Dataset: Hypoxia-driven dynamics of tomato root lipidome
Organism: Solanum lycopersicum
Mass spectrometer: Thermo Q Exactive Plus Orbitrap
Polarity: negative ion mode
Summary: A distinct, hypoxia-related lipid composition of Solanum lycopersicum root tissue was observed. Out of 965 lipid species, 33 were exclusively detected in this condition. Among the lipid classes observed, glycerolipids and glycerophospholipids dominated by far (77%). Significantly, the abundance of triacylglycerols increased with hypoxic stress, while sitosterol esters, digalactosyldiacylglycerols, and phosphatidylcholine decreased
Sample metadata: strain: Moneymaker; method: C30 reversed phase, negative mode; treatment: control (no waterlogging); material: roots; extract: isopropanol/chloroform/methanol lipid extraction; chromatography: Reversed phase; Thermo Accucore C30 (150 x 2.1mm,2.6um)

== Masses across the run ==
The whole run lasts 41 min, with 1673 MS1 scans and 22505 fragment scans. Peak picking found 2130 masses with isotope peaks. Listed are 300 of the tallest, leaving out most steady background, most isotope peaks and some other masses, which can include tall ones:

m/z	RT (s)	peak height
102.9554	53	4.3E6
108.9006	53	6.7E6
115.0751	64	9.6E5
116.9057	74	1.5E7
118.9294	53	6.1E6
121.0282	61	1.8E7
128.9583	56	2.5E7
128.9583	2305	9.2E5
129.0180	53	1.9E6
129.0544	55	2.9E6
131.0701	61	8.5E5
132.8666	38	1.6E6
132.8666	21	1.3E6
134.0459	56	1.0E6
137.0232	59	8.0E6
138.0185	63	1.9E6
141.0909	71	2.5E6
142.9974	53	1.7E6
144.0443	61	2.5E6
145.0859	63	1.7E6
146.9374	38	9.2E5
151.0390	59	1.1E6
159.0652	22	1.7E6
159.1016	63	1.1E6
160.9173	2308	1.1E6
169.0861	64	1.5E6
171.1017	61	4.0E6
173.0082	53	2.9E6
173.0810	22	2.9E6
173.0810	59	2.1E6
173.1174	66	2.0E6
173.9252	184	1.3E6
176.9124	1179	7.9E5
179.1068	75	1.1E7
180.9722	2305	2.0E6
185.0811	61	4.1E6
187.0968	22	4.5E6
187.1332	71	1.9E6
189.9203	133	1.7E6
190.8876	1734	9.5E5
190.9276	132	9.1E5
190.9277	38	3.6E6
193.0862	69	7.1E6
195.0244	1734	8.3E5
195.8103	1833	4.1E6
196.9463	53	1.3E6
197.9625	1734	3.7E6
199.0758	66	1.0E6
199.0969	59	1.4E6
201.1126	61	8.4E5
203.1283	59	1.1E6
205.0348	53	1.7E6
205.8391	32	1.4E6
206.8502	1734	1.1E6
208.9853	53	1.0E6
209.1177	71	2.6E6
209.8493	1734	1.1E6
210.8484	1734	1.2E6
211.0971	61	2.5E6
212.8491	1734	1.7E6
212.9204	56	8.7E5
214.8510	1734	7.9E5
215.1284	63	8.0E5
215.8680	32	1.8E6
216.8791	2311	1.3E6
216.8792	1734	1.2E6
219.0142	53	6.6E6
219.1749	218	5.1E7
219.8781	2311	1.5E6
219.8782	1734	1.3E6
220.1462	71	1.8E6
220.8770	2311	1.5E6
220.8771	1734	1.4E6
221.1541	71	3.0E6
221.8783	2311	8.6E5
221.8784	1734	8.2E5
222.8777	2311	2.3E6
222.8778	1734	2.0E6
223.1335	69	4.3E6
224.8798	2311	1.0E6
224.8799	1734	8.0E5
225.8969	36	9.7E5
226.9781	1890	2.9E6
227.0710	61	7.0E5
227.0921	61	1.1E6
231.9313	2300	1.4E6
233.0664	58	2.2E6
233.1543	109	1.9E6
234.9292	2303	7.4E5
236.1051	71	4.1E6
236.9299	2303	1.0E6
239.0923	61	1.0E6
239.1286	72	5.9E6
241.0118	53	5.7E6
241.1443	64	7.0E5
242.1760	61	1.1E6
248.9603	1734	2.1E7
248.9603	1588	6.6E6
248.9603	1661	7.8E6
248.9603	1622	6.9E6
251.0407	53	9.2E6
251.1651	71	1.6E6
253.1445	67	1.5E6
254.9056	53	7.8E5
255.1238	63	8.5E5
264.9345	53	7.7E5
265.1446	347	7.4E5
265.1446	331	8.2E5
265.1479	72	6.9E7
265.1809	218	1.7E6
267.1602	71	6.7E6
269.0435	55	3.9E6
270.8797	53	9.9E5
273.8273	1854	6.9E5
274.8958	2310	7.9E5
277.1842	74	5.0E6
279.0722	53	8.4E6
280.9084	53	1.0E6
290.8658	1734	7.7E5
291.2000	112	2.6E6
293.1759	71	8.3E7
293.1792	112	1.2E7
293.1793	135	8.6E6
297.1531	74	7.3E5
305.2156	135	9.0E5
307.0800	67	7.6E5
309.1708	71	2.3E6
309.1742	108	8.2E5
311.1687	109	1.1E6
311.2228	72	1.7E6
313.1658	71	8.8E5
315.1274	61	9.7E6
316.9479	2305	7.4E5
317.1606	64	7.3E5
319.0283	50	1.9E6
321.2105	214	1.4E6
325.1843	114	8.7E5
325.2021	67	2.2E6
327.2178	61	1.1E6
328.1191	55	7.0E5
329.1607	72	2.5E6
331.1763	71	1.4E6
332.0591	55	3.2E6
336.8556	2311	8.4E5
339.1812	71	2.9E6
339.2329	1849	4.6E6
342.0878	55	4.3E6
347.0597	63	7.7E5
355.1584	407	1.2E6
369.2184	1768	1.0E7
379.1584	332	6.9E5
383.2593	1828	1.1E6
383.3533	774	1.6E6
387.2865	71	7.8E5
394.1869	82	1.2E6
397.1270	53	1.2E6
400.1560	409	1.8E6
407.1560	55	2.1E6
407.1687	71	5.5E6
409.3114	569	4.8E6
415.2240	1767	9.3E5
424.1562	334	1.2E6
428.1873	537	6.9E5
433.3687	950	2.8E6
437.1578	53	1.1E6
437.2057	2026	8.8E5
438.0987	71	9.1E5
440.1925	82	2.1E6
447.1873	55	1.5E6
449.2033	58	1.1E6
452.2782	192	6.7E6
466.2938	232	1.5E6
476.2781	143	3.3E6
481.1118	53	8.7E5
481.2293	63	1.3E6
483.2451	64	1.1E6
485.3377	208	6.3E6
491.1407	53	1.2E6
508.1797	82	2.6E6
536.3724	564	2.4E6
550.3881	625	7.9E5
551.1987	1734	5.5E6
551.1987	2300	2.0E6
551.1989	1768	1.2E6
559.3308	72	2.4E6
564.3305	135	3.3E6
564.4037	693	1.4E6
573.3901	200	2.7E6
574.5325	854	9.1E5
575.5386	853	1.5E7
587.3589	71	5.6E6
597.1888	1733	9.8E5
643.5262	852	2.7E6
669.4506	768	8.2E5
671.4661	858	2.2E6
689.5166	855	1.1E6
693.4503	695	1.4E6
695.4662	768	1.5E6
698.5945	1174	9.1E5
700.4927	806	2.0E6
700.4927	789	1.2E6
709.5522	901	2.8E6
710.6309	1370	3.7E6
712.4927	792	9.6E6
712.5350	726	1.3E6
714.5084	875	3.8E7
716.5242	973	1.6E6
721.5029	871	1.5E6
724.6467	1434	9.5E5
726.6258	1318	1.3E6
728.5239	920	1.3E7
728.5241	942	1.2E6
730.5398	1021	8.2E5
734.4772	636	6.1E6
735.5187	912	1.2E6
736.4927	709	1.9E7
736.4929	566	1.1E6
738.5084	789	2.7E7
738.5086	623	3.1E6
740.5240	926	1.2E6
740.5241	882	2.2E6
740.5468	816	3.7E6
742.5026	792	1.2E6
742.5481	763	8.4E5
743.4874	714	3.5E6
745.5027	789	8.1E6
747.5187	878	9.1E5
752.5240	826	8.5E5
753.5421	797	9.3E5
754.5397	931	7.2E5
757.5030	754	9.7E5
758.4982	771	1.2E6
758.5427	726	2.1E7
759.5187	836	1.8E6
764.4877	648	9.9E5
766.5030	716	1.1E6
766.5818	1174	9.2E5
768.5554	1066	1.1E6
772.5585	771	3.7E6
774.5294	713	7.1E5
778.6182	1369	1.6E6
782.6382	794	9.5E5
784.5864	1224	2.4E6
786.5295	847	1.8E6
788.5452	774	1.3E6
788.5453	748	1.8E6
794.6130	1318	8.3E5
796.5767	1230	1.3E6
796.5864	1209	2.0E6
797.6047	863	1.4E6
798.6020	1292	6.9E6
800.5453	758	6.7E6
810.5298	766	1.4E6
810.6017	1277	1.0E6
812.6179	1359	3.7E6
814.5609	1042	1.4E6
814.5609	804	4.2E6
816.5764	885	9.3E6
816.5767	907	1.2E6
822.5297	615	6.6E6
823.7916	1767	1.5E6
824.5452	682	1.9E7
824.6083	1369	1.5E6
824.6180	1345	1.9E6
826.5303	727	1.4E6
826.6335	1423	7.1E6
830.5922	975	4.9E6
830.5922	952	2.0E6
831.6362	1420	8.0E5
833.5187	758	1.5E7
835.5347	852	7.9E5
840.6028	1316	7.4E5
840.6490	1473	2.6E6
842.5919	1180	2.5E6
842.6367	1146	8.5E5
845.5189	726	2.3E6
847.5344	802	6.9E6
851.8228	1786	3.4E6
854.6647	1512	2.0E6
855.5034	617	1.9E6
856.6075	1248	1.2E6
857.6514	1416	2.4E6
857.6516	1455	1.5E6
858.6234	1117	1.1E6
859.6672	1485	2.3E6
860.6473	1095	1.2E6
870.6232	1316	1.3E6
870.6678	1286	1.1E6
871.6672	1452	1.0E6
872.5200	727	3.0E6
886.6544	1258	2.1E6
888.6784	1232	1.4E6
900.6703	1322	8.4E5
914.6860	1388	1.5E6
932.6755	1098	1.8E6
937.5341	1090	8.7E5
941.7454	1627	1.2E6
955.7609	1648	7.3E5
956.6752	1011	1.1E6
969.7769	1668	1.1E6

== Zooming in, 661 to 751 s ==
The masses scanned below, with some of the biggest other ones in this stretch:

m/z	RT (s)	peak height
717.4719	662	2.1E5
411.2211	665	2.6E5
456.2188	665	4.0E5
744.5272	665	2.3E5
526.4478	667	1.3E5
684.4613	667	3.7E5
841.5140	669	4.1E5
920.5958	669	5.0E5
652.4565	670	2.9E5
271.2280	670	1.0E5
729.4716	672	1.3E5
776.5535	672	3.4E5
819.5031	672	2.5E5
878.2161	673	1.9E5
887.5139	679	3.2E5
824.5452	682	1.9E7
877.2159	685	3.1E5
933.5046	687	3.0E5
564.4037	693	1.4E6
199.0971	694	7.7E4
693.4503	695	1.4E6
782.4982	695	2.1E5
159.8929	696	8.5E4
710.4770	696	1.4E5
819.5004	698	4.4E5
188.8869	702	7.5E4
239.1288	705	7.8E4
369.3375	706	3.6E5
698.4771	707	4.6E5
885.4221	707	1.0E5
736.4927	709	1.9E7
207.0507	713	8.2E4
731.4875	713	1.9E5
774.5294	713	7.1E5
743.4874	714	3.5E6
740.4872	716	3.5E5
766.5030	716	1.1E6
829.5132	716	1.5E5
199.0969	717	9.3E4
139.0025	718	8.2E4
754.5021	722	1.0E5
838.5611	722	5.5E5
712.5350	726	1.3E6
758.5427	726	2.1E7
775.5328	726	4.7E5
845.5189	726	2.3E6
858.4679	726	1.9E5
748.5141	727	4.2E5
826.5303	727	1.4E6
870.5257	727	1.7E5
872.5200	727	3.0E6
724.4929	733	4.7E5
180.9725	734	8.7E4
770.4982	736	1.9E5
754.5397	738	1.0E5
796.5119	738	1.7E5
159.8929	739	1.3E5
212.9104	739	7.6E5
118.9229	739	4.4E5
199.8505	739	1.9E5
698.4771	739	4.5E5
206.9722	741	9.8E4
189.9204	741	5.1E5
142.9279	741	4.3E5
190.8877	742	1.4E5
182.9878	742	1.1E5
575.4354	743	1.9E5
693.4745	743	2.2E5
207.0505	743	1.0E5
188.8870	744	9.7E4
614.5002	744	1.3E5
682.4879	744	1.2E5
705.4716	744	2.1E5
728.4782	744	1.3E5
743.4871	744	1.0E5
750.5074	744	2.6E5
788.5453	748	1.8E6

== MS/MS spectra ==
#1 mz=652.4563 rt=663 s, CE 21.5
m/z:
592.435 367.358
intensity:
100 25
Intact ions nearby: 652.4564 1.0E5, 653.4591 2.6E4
The ion is C33H67NO9P-. Likely class: Glycerophospholipids.
Peak assignments: 592.435 C31H63NO7P- loss of C2H4O2 | 367.358 C24H47O2-

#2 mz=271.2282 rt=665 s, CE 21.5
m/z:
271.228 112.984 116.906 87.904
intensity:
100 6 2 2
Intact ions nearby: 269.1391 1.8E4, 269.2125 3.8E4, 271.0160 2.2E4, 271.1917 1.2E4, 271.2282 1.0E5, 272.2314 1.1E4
Best ion formula, uncertain: C16H31O3-.

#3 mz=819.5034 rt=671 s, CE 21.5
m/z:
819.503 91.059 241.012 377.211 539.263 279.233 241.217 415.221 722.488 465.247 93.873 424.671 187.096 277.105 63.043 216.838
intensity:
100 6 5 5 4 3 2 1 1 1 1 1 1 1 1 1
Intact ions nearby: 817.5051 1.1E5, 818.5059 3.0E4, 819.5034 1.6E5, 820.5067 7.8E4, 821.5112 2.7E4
Level 3: PI 15:0_18:2 | C42H77O13P | [M-H]-.
Peak assignments: 819.503 precursor | 722.488 C41H71O8P-• | 539.263 C24H44O11P- | 465.247 C18H42O11P- | 377.211 C18H34O6P- | 279.233 C18H31O2- | 277.105 C8H22O8P- | 241.217 C15H29O2- | 241.012 C6H10O8P-

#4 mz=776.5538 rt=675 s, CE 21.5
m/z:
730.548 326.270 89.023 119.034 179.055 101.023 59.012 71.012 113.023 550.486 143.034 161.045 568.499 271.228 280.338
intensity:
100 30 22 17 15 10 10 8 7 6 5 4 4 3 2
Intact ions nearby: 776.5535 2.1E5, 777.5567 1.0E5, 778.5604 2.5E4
The ion is C41H78NO12-.
Peak assignments: 730.548 C40H76NO10- loss of CH2O2 | 326.270 C19H36NO3-

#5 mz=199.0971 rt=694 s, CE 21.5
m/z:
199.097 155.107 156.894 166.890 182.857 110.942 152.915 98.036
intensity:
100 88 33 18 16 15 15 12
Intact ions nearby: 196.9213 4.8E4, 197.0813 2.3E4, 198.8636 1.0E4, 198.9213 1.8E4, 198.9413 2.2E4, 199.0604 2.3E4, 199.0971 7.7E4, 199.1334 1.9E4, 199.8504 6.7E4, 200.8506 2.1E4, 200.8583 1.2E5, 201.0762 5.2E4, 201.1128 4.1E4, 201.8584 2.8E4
Precursor loses CO2 to 155.107. The spectrum may be mixed.

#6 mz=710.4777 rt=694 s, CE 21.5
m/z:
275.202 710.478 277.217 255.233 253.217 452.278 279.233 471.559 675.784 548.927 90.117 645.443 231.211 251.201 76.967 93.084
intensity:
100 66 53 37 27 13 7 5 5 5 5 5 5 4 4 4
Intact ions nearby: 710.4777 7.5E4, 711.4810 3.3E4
Likely formula C39H70NO8P ([M-H]-, ion C39H69NO8P-). Likely class: Glycerophospholipids.
Peak assignments: 710.478 precursor | 452.278 C21H43NO7P- | 279.233 C18H31O2- | 277.217 C18H29O2- | 275.202 C18H27O2- | 255.233 C16H31O2- | 253.217 C16H29O2- | 251.201 C16H27O2- | 231.211 C17H27-

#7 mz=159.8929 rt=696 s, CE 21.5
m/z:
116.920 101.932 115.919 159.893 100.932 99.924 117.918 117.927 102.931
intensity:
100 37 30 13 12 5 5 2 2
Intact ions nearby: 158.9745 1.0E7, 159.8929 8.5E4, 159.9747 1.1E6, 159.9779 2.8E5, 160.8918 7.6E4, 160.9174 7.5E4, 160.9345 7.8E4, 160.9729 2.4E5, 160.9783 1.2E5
Likely inorganic or metal-containing ion. The spectrum may be mixed.

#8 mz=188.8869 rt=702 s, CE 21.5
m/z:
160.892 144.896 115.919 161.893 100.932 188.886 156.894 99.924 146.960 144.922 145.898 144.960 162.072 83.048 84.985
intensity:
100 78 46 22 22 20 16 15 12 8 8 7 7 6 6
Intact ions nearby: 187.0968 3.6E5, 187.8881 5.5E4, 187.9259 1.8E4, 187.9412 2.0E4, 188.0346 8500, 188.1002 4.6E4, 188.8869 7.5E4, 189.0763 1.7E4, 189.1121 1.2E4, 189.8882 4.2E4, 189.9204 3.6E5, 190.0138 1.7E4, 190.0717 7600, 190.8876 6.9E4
Likely inorganic or metal-containing ion.

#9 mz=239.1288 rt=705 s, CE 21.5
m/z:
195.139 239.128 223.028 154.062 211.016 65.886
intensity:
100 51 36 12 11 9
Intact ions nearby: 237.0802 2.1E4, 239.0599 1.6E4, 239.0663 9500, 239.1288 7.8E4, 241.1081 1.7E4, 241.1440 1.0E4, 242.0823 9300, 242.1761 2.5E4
Precursor loses CO2 to 195.139.

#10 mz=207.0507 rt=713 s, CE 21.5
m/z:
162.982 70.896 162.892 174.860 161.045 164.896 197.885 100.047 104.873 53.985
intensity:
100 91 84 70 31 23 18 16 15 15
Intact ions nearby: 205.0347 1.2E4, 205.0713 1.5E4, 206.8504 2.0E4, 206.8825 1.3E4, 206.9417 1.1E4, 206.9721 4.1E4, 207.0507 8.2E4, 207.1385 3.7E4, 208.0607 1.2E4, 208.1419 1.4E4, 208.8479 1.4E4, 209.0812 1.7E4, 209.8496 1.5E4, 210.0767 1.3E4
Likely inorganic or metal-containing ion. The spectrum may be mixed.

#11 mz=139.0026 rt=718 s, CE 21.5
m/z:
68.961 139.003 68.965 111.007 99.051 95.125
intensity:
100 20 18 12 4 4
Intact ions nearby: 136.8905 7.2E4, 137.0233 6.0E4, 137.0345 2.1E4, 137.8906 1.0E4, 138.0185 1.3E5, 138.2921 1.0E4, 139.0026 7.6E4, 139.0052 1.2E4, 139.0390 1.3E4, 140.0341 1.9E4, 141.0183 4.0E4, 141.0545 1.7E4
Likely inorganic or metal-containing ion.

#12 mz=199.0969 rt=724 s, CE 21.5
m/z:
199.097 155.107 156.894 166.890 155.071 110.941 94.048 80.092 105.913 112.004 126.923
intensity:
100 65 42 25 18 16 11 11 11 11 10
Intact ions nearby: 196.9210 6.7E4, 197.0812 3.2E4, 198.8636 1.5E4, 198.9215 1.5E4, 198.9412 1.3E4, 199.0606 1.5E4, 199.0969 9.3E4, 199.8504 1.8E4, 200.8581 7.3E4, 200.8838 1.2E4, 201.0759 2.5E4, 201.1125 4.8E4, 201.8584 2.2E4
Precursor loses CO2 to 155.107.

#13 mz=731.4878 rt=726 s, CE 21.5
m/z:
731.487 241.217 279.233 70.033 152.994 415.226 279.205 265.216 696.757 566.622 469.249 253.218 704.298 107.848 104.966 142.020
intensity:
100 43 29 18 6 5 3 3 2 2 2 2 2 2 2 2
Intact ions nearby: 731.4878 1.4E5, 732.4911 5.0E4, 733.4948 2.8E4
The ion is C39H72O10P-. Likely class: Glycerophospholipids. A better scan would help confirm this.
Peak assignments: 731.487 precursor | 415.226 C21H36O6P- | 279.233 C18H31O2- | 253.218 C16H29O2- | 241.217 C15H29O2-

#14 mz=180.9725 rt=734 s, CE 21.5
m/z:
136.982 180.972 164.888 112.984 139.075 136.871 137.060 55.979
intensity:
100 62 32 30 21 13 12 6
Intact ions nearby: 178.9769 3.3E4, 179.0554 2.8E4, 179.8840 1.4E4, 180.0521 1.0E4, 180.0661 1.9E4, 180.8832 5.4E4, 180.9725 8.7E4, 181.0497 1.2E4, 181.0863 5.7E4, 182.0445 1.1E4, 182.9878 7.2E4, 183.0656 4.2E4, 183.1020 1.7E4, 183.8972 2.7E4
Likely inorganic or metal-containing ion. The spectrum may be mixed.

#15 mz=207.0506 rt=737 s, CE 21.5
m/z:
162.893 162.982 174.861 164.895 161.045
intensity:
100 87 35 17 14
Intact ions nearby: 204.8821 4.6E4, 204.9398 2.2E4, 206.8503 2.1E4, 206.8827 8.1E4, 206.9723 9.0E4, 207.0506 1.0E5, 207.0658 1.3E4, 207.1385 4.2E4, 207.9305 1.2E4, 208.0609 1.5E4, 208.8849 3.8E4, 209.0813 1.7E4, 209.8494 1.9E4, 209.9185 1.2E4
Likely inorganic or metal-containing ion. The spectrum may be mixed.

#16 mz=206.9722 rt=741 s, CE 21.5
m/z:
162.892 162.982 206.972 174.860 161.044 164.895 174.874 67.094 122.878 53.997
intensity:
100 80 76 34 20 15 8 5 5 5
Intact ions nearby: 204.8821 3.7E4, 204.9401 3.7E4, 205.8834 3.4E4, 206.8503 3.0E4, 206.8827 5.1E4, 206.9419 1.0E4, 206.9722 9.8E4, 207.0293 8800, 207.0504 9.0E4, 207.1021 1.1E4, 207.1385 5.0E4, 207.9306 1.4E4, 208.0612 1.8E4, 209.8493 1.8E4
Likely inorganic or metal-containing ion. The spectrum may be mixed.

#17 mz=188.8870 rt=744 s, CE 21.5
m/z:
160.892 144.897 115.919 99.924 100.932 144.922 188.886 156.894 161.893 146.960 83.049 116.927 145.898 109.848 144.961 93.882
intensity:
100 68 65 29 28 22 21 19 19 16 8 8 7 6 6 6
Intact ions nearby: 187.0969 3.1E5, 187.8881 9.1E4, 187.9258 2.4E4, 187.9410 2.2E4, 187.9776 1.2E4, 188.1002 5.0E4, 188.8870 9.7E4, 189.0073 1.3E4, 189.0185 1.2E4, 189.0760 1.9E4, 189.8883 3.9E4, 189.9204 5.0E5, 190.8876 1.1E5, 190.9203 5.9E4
Likely inorganic or metal-containing ion.

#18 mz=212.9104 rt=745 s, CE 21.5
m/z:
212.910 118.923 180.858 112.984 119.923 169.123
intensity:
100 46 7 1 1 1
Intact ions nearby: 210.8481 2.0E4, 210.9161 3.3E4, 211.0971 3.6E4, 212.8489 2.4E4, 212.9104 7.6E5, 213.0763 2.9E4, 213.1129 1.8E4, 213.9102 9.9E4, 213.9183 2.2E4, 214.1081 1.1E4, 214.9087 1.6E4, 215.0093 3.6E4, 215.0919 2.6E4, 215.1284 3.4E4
Likely inorganic or metal-containing ion.

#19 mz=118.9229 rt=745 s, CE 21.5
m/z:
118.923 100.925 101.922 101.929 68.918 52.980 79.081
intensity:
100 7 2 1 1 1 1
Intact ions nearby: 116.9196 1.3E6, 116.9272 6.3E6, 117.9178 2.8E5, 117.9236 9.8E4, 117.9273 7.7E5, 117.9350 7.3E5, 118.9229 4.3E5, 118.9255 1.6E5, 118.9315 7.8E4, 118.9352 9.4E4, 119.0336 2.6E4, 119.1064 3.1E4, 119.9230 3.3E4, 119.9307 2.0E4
Likely inorganic or metal-containing ion.

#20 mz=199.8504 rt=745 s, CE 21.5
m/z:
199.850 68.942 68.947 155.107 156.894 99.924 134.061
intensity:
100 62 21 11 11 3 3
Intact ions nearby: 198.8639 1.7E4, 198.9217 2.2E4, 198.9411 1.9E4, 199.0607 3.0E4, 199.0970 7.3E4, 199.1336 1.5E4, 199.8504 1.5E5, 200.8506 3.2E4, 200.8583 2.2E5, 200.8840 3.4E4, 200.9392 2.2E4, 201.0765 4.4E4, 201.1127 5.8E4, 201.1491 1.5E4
Likely inorganic or metal-containing ion. A better scan would help confirm this.

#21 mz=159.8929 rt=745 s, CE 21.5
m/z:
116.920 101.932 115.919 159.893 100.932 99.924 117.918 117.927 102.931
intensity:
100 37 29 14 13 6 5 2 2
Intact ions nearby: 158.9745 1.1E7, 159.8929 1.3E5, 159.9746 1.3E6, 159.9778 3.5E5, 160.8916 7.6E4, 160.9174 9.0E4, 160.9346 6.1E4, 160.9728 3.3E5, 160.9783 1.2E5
Likely inorganic or metal-containing ion. The spectrum may be mixed.

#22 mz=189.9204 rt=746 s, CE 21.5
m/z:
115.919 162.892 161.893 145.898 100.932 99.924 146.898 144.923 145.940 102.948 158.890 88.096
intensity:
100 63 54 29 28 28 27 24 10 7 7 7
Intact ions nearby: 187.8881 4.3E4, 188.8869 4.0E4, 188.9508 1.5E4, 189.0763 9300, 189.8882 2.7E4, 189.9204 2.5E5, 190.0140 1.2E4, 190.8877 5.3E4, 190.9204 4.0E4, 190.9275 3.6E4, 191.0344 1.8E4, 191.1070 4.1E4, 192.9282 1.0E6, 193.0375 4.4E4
Likely inorganic or metal-containing ion.

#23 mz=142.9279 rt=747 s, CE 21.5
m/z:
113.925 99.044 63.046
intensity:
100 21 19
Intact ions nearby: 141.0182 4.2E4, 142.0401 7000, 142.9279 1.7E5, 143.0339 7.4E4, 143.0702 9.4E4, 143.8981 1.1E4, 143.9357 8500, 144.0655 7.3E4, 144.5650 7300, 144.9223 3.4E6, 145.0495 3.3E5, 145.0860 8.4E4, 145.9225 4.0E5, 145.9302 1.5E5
Likely inorganic or metal-containing ion. A better scan would help confirm this.

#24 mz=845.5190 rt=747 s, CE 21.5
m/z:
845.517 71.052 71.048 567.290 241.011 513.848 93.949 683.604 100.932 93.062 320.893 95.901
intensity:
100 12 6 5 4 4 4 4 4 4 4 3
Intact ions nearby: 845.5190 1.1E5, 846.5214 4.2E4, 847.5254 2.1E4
Best ion formula, uncertain: C44H78O13P-.

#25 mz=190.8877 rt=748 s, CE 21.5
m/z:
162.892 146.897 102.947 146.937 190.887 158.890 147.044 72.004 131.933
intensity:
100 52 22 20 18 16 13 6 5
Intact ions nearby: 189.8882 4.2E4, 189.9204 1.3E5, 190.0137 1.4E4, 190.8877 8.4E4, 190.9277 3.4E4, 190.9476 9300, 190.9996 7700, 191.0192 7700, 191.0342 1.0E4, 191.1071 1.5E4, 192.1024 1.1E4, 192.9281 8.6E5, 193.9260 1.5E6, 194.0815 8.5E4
Likely inorganic or metal-containing ion. The spectrum may be mixed.

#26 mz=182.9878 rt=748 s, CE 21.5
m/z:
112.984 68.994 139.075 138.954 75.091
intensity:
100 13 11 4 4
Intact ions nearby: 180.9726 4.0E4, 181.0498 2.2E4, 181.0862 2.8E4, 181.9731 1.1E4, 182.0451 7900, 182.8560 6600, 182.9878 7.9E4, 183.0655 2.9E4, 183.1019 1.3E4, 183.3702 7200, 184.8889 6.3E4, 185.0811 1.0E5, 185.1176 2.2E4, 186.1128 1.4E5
Likely inorganic or metal-containing ion. A better scan would help confirm this.

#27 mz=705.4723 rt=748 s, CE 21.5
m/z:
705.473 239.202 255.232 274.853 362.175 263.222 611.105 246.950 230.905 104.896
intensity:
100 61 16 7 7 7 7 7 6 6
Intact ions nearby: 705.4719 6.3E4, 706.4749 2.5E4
Best ion formula, uncertain: C37H70O10P-.
Peak assignments: 705.473 precursor | 255.232 C16H31O2- | 239.202 C15H27O2-

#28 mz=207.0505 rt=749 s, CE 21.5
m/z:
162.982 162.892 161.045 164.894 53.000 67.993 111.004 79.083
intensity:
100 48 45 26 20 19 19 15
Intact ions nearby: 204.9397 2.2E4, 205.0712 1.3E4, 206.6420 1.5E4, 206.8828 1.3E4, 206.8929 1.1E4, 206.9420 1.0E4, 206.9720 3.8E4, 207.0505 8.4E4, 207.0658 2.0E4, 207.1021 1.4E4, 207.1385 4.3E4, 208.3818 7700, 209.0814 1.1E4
Likely inorganic or metal-containing ion. The spectrum may be mixed.

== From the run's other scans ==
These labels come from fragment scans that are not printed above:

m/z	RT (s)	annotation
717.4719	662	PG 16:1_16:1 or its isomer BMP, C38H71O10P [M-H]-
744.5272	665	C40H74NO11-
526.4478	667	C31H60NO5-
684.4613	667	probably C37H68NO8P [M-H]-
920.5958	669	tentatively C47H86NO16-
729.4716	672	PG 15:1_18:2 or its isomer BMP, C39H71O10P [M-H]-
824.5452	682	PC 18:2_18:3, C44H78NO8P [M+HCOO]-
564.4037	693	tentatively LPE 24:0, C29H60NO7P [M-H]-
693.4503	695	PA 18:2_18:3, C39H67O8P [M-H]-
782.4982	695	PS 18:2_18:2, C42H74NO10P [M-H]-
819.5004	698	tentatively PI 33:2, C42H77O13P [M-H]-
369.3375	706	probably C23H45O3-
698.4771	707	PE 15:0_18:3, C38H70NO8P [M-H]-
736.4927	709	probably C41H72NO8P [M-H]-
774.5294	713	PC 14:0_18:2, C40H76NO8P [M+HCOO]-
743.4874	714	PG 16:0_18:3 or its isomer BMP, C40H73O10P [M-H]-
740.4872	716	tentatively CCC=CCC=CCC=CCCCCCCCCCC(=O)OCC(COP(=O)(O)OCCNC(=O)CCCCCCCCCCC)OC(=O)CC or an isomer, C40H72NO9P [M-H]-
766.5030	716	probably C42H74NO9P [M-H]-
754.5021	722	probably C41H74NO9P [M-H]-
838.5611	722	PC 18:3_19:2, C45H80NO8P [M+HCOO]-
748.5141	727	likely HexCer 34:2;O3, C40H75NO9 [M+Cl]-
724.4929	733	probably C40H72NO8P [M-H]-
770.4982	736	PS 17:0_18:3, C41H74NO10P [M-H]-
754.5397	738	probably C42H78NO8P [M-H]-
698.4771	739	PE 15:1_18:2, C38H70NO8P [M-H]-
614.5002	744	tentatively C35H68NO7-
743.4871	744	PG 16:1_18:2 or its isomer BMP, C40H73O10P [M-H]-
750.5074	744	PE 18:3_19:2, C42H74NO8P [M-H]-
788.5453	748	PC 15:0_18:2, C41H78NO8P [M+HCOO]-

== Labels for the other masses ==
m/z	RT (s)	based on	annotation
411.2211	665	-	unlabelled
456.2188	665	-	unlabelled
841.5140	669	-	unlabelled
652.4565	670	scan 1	C33H67NO9P-
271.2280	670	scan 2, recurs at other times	tentatively C16H31O3- (perhaps background, or a peak's tail)
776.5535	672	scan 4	C41H78NO12-
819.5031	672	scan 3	PI 15:0_18:2, C42H77O13P [M-H]-
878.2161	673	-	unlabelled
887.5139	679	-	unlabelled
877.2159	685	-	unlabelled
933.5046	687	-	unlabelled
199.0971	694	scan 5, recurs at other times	unlabelled (perhaps background, or a peak's tail)
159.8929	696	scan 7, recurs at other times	probably an inorganic or metal-containing ion (perhaps background, or a peak's tail)
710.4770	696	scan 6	probably C39H70NO8P [M-H]-
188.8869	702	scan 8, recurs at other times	probably an inorganic or metal-containing ion (perhaps background, or a peak's tail)
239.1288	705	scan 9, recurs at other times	unlabelled (perhaps background, or a peak's tail)
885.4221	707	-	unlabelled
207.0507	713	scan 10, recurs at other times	probably an inorganic or metal-containing ion (perhaps background, or a peak's tail)
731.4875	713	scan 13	probably C39H72O10P-
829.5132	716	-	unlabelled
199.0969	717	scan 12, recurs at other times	unlabelled (perhaps background, or a peak's tail)
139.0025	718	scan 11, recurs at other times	probably an inorganic or metal-containing ion (perhaps background, or a peak's tail)
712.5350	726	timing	probably [M-H]- of the molecule that gives 748.5141 (likely HexCer 34:2;O3)
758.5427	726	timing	probably [M+HCOO]- of the molecule that gives 748.5141 (likely HexCer 34:2;O3)
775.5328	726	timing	probably [M+NO3]- of the molecule that gives 748.5141 (likely HexCer 34:2;O3)
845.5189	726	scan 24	tentatively C44H78O13P-
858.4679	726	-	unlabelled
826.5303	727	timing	probably [M+CF3COO]- of the molecule that gives 748.5141 (likely HexCer 34:2;O3)
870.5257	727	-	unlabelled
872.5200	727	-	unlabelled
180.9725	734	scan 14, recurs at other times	probably an inorganic or metal-containing ion (perhaps background, or a peak's tail)
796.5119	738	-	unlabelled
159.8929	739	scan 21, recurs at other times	probably an inorganic or metal-containing ion (perhaps background, or a peak's tail)
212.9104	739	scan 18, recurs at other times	probably an inorganic or metal-containing ion (perhaps background, or a peak's tail)
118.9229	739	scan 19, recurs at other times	probably an inorganic or metal-containing ion (perhaps background, or a peak's tail)
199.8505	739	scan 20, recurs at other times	probably an inorganic or metal-containing ion (perhaps background, or a peak's tail)
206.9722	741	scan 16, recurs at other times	probably an inorganic or metal-containing ion (perhaps background, or a peak's tail)
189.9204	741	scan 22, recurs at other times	probably an inorganic or metal-containing ion (perhaps background, or a peak's tail)
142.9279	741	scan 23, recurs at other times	probably an inorganic or metal-containing ion (perhaps background, or a peak's tail)
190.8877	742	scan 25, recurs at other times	probably an inorganic or metal-containing ion (perhaps background, or a peak's tail)
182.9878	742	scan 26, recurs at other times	probably an inorganic or metal-containing ion (perhaps background, or a peak's tail)
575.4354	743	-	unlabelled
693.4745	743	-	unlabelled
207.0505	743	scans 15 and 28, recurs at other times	probably an inorganic or metal-containing ion (perhaps background, or a peak's tail)
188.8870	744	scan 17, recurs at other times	probably an inorganic or metal-containing ion (perhaps background, or a peak's tail)
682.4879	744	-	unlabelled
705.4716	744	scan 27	tentatively C37H70O10P-
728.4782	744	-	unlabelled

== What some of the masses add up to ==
- At 727 s, 5 masses probably come from one molecule, likely HexCer 34:2;O3 (C40H75NO9): 748.5141 [M+Cl]-, 712.5350 [M-H]-, 758.5427 [M+HCOO]-, 775.5328 [M+NO3]- and 826.5303 [M+CF3COO]-.